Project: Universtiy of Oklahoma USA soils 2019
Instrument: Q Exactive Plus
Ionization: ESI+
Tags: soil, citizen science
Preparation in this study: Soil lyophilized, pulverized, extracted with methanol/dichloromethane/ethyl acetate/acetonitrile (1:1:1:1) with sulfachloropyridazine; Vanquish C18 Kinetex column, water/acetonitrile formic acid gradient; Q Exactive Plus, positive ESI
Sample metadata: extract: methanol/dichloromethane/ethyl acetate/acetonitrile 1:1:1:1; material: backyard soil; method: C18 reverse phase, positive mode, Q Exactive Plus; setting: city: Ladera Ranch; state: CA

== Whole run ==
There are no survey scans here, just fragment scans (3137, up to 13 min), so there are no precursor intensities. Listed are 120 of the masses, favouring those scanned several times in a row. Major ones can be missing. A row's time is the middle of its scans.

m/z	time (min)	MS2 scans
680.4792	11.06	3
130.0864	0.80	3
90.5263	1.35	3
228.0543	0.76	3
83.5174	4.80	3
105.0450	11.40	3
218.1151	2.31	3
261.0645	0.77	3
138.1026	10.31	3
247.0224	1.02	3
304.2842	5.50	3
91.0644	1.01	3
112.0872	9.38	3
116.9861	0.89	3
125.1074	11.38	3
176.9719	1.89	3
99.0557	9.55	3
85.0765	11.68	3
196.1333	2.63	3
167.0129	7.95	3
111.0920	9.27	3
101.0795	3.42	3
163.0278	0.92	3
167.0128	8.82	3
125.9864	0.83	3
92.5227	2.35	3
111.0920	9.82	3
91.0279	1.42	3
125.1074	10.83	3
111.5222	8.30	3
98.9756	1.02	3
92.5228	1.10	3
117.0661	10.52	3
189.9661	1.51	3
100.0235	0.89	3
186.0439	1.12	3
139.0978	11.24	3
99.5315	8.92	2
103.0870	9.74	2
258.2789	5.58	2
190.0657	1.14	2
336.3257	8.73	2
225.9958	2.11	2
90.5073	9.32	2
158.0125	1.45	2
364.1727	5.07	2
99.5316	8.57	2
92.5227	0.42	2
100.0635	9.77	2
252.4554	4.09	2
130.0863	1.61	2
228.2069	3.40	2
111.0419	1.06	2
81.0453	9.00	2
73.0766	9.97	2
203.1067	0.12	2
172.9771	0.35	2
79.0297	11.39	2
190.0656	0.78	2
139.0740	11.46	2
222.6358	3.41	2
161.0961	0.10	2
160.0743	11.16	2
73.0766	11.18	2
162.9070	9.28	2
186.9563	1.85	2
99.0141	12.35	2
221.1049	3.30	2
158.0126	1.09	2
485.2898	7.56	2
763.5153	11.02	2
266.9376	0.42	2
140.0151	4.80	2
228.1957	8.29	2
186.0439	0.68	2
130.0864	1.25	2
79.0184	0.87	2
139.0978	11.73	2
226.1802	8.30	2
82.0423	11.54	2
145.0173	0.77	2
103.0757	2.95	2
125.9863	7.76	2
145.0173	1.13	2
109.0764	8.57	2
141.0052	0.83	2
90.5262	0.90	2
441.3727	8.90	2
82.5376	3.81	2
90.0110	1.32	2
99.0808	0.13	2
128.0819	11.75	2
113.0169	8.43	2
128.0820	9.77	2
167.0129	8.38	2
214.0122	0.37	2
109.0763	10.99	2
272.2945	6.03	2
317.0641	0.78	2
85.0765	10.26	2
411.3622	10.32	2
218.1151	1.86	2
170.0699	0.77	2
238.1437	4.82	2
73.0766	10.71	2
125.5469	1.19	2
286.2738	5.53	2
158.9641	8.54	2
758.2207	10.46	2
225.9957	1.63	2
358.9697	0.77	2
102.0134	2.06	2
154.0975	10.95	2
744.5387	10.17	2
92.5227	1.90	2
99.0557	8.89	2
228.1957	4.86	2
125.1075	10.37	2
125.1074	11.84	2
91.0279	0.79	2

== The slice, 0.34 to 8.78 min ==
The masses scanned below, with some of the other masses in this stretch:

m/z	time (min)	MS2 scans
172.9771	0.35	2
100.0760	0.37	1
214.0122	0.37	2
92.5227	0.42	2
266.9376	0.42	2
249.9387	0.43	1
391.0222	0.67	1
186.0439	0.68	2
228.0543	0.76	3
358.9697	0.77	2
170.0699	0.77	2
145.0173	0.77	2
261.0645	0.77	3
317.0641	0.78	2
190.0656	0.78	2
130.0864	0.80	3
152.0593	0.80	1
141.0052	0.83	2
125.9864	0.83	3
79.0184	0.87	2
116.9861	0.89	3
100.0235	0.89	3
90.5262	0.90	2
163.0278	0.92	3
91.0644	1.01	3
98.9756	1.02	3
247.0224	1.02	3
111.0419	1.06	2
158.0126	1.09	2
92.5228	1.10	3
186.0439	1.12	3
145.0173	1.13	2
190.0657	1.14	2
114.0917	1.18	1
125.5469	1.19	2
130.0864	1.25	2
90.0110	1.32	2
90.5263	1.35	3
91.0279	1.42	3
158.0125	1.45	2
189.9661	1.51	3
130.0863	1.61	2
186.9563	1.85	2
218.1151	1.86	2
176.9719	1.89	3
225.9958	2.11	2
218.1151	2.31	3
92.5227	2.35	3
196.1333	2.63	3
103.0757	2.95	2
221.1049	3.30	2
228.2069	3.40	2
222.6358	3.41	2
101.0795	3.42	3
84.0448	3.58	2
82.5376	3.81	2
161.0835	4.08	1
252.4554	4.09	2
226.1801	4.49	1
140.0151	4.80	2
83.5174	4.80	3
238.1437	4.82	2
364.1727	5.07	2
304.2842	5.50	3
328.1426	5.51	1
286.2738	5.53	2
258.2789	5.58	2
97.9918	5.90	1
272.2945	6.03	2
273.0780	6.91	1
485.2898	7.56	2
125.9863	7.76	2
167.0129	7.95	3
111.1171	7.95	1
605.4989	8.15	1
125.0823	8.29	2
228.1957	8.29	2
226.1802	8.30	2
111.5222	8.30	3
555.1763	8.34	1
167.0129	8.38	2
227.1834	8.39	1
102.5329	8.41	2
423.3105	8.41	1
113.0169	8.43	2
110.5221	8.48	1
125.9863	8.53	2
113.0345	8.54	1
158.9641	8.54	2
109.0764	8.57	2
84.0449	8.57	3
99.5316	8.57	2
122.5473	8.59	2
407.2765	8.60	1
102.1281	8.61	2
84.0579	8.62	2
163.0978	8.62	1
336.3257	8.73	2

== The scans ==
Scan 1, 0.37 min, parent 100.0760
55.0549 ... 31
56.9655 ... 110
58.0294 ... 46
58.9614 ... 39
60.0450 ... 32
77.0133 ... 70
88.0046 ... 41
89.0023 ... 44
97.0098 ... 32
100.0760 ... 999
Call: Best ion formula, uncertain: C5H10NO+. This scan alone may not settle the call.

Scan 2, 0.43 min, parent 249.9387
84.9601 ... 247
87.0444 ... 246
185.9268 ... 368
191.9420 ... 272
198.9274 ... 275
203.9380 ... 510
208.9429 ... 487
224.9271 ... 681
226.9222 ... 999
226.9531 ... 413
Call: Reads as inorganic or metal-containing ion.

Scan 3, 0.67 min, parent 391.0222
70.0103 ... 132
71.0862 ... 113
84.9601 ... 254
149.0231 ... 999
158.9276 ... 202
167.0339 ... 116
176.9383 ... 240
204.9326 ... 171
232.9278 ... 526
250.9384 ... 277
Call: Best ion formula, uncertain: C16H14Cl2N2NaO4+.
Assigned peaks:
- 71.0862 = C5H11+
- 84.9601 = CH3Cl2+
- 149.0231 = C8H5O3+
- 176.9383 = C5HCl2NO2+•

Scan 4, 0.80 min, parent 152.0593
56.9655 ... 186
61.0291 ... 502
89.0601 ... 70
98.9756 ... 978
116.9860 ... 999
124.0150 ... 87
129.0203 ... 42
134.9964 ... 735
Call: Low-mass fragments fit 89.0601 C4H9O2+.

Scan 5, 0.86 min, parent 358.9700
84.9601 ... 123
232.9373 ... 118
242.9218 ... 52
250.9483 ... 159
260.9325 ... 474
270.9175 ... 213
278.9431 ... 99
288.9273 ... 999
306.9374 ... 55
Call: Reads as inorganic or metal-containing ion.

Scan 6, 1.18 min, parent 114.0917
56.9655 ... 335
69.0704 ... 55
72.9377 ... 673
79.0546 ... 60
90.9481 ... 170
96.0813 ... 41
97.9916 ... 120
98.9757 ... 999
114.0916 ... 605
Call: Best ion formula, uncertain: C6H12NO+. This ion alone may not settle the call. Some main peaks are unassigned, so the spectrum may be mixed.

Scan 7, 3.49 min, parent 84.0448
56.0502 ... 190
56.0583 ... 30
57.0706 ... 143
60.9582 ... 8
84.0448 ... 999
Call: C4H6NO+; most likely C4H5NO as [M+H]+. No structure assigned.
Assigned peaks:
- 56.0502 = C3H6N+
- 84.0448 = C4H6NO+ precursor

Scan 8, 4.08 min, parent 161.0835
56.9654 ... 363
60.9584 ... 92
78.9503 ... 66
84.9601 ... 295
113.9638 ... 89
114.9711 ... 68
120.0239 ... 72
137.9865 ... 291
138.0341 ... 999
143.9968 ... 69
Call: Unknown.

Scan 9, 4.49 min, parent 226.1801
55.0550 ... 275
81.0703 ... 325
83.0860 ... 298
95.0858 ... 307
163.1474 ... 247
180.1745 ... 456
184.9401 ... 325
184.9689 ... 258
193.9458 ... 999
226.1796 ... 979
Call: Composition C13H24NO2+; not identified further.
Assigned peaks:
- 55.0550 = C4H7+
- 81.0703 = C6H9+
- 83.0860 = C6H11+
- 95.0858 = C7H11+
- 180.1745 = C12H22N+
- 226.1796 = C13H24NO2+ precursor

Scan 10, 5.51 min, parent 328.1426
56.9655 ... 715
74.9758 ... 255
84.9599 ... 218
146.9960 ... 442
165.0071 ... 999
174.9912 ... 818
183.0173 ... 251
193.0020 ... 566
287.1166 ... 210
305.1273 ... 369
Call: Probably not a sample metabolite as such: calcium adduct ion, CaC14H26NO5+.

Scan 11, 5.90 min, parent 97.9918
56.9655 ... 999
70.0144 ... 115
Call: Reads as inorganic or metal-containing ion.

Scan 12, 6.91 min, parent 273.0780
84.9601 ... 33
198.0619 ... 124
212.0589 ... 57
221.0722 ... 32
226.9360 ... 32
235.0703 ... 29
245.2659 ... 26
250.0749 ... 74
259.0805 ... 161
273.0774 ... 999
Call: Not annotated.

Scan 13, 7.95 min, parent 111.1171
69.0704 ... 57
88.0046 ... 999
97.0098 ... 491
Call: Composition C8H15+; not identified further. This scan alone may not settle the call. Some main peaks are unassigned, so the spectrum may be mixed.

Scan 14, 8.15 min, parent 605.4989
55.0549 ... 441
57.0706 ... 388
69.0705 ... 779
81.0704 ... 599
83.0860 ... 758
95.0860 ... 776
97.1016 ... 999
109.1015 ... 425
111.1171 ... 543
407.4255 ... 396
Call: Tentatively CC(O)CCCCCCCCCCCCCCCCCCCCCCCC(O)CCOC1OC(CO)C(O)C(O)C1O or a related isomer (C34H68O8, [M+H]+).
Assigned peaks:
- 55.0549 = C4H7+
- 57.0706 = C4H9+
- 69.0705 = C5H9+
- 81.0704 = C6H9+
- 83.0860 = C6H11+
- 95.0860 = C7H11+
- 97.1016 = C7H13+
- 109.1015 = C8H13+
- 111.1171 = C8H15+
- 407.4255 = C28H55O+

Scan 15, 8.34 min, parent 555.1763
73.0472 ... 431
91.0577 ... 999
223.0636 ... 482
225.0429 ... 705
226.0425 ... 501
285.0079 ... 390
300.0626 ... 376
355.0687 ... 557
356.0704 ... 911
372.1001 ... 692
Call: Not annotated.

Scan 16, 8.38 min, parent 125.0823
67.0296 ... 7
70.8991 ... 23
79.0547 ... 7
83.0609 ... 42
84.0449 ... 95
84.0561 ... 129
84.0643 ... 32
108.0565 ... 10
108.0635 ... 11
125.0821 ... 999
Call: Low-mass fragments fit 84.0449 C4H6NO+, 83.0609 C4H7N2+, 79.0547 C6H7+, 67.0296 C3H3N2+. Possible markers: 84.0449 (glutamate or glutamine fragment).

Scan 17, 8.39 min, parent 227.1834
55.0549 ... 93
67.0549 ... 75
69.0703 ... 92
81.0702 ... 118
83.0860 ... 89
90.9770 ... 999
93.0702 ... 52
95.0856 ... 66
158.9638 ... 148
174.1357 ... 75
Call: Composition C13H24NO2+; not identified further. What was isolated is the M+1 isotope of that ion.

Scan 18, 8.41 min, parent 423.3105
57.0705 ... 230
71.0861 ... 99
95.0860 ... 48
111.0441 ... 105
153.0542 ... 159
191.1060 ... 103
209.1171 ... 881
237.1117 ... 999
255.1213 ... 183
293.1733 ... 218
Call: C25H43O5+; most likely C25H42O5 as [M+H]+. No structure assigned.
Assigned peaks:
- 57.0705 = C4H9+
- 71.0861 = C5H11+
- 95.0860 = C7H11+
- 111.0441 = C6H7O2+
- 153.0542 = C8H9O3+
- 191.1060 = C12H15O2+
- 209.1171 = C12H17O3+
- 237.1117 = C13H17O4+

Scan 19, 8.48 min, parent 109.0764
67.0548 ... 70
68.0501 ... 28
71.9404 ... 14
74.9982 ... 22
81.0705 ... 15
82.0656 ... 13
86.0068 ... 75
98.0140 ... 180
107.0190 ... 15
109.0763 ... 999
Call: C6H9N2+; most likely C6H8N2 as [M+H]+. No structure assigned.

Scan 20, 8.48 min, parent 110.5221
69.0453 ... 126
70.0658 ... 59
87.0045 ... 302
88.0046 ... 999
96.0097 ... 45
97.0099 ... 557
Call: No annotation.

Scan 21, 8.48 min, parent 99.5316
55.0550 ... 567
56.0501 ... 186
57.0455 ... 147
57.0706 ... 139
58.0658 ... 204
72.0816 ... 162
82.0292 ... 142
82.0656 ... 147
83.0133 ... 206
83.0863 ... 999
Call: Unassigned.

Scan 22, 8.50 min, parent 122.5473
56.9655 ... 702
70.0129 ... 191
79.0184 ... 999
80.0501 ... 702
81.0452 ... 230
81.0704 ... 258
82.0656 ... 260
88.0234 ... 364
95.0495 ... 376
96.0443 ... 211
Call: Unknown.

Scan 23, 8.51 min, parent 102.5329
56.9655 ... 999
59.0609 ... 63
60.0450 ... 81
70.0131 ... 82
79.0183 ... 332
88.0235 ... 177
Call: Not annotated.

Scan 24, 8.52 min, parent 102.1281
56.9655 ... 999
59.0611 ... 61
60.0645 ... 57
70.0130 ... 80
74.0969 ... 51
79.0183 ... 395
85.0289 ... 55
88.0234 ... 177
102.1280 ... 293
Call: Best ion formula, uncertain: C6H16N+. This spectrum alone may not be enough to confirm it. Some main peaks are unassigned, so the spectrum may be mixed.

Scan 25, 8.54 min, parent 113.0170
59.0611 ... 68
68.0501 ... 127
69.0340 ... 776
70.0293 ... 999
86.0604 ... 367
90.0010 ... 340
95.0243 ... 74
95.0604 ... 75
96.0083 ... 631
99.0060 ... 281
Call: No annotation.

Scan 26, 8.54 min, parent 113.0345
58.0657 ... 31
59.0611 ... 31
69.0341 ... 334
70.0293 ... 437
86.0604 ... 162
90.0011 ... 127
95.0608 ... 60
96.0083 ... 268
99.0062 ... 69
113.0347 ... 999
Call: Tentatively Uracil, O=c1cc[nH]c(=O)[nH]1 (C4H4N2O2, [M+H]+).

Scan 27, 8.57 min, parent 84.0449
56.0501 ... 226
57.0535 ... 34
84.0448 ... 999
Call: Best ion formula, uncertain: C4H6NO+.
Assigned peaks:
- 56.0501 = C3H6N+
- 84.0448 = C4H6NO+ precursor

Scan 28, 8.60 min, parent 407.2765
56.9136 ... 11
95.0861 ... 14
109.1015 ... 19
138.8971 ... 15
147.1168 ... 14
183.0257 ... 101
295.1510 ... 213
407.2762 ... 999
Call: C22H40NaO5+; most likely C22H40O5 as [M+Na]+. No structure assigned.
Assigned peaks:
- 95.0861 = C7H11+
- 109.1015 = C8H13+
- 147.1168 = C11H15+
- 183.0257 = C6H8NaO5+
- 295.1510 = C14H24NaO5+
- 407.2762 = C22H40NaO5+ precursor
Possible structures for C22H40O5 [M+Na]+ (probability):
- 18% bis(2-ethylhexyl) oxolane-2,5-dicarboxylate, CCCCC(CC)COC(=O)C1CCC(C(=O)OCC(CC)CCCC)O1
- 82% something else

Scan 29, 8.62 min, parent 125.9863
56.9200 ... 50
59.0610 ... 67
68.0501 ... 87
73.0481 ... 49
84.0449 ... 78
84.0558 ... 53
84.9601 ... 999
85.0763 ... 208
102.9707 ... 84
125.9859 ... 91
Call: Reads as inorganic or metal-containing ion. This scan alone may not settle the call.

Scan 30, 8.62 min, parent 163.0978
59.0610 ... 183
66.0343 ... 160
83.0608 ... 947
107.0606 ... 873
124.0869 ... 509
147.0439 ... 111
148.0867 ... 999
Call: Composition C8H11N4+; not identified further.
Assigned peaks:
- 59.0610 = C2H7N2+
- 66.0343 = C4H4N+
- 83.0608 = C4H7N2+
- 107.0606 = C6H7N2+
- 124.0869 = C6H10N3+

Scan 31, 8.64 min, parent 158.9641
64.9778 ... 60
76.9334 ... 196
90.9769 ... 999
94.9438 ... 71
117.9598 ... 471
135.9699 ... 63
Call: Reads as salt cluster ion.

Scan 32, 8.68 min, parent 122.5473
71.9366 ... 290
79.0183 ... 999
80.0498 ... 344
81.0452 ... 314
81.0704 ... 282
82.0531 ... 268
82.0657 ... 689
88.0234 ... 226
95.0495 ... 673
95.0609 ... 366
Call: Not annotated.

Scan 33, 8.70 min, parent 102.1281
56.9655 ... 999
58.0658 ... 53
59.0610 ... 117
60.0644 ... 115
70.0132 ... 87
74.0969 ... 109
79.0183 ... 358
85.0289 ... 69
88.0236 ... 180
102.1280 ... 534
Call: Composition C6H16N+; not identified further. This scan alone may not settle the call. Some main peaks are unassigned, so the spectrum may be mixed.

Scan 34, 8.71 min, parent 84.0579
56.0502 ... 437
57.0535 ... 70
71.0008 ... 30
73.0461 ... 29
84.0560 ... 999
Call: C3H6N3+; most likely C3H5N3 as [M+H]+. No structure assigned.

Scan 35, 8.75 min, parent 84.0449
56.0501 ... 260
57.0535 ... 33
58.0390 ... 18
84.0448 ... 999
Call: Composition C4H6NO+; not identified further. This scan alone may not settle the call.
Assigned peaks:
- 56.0501 = C3H6N+
- 84.0448 = C4H6NO+ precursor

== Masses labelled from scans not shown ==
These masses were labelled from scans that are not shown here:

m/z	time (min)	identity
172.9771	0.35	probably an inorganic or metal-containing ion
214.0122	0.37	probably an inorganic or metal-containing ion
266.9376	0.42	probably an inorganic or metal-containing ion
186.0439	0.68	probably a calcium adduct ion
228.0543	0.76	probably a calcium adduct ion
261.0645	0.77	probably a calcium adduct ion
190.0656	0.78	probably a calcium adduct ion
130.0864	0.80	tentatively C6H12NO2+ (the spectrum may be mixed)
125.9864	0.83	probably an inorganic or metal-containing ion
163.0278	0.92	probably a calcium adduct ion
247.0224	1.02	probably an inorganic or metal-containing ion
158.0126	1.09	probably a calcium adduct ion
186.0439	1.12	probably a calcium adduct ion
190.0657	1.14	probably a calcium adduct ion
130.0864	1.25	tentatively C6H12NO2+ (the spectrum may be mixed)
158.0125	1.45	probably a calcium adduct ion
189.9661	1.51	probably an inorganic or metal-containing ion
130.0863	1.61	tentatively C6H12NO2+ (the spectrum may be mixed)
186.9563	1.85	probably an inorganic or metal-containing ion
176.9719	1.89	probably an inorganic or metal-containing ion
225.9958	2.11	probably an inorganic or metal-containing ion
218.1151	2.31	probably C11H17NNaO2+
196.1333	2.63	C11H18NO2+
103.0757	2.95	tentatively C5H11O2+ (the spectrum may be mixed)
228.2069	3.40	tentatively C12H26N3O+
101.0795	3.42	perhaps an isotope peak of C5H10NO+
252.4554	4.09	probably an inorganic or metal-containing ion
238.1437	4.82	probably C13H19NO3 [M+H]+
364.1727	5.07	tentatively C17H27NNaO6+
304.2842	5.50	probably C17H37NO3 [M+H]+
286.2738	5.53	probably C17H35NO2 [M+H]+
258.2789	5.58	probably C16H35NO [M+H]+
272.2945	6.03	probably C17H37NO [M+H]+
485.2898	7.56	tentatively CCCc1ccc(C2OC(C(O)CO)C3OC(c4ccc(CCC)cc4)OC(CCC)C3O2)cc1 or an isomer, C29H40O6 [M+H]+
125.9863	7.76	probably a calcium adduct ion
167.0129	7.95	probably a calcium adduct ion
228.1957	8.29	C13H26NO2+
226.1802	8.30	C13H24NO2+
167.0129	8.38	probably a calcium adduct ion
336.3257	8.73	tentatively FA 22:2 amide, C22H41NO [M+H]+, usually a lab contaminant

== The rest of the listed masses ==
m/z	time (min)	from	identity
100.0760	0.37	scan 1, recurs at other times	tentatively C5H10NO+ (perhaps background, or a peak's tail)
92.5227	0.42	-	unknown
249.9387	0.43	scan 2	probably an inorganic or metal-containing ion
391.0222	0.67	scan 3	tentatively C16H14Cl2N2NaO4+
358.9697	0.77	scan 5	probably an inorganic or metal-containing ion
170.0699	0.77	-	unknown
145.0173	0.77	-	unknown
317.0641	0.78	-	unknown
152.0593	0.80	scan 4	unknown
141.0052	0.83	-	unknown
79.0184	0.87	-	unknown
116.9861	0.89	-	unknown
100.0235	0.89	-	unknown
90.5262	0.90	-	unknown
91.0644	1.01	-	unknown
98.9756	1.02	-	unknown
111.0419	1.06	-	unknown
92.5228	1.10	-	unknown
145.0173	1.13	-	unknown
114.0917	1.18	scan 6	tentatively C6H12NO+ (the spectrum may be mixed)
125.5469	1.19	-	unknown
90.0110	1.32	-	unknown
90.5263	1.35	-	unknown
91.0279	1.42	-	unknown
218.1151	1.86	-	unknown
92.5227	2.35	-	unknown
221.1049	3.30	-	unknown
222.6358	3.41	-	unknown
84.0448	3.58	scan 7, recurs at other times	probably C4H5NO [M+H]+ (perhaps background, or a peak's tail)
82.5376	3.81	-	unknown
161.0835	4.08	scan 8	unknown
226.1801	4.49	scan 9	C13H24NO2+
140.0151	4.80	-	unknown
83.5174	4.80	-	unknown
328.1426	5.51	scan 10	probably a calcium adduct ion
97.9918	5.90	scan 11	probably an inorganic or metal-containing ion
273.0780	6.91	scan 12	unknown
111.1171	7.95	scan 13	probably C8H15+ (the spectrum may be mixed)
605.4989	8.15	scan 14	tentatively CC(O)CCCCCCCCCCCCCCCCCCCCCCCC(O)CCOC1OC(CO)C(O)C(O)C1O or an isomer, C34H68O8 [M+H]+
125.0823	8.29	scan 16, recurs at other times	unknown (perhaps background, or a peak's tail)
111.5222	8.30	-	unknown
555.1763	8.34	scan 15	unknown
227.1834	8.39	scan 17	perhaps an isotope peak of C13H24NO2+
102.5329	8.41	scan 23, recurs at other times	unknown (perhaps background, or a peak's tail)
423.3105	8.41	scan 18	probably C25H42O5 [M+H]+
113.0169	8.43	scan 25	unknown
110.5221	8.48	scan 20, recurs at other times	unknown (perhaps background, or a peak's tail)
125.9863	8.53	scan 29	probably an inorganic or metal-containing ion
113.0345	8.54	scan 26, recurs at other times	tentatively Uracil, C4H4N2O2 [M+H]+ (perhaps background, or a peak's tail)
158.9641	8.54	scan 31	probably a salt cluster ion
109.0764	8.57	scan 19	probably C6H8N2 [M+H]+
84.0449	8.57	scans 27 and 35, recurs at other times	tentatively C4H6NO+ (perhaps background, or a peak's tail)
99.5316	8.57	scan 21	unknown
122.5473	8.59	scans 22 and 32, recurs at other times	unknown (perhaps background, or a peak's tail)
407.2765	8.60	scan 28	probably C22H40O5 [M+Na]+
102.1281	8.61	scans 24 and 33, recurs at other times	tentatively C6H16N+ (the spectrum may be mixed) (perhaps background, or a peak's tail)
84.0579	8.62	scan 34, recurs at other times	probably C3H5N3 [M+H]+ (perhaps background, or a peak's tail)
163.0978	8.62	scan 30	C8H11N4+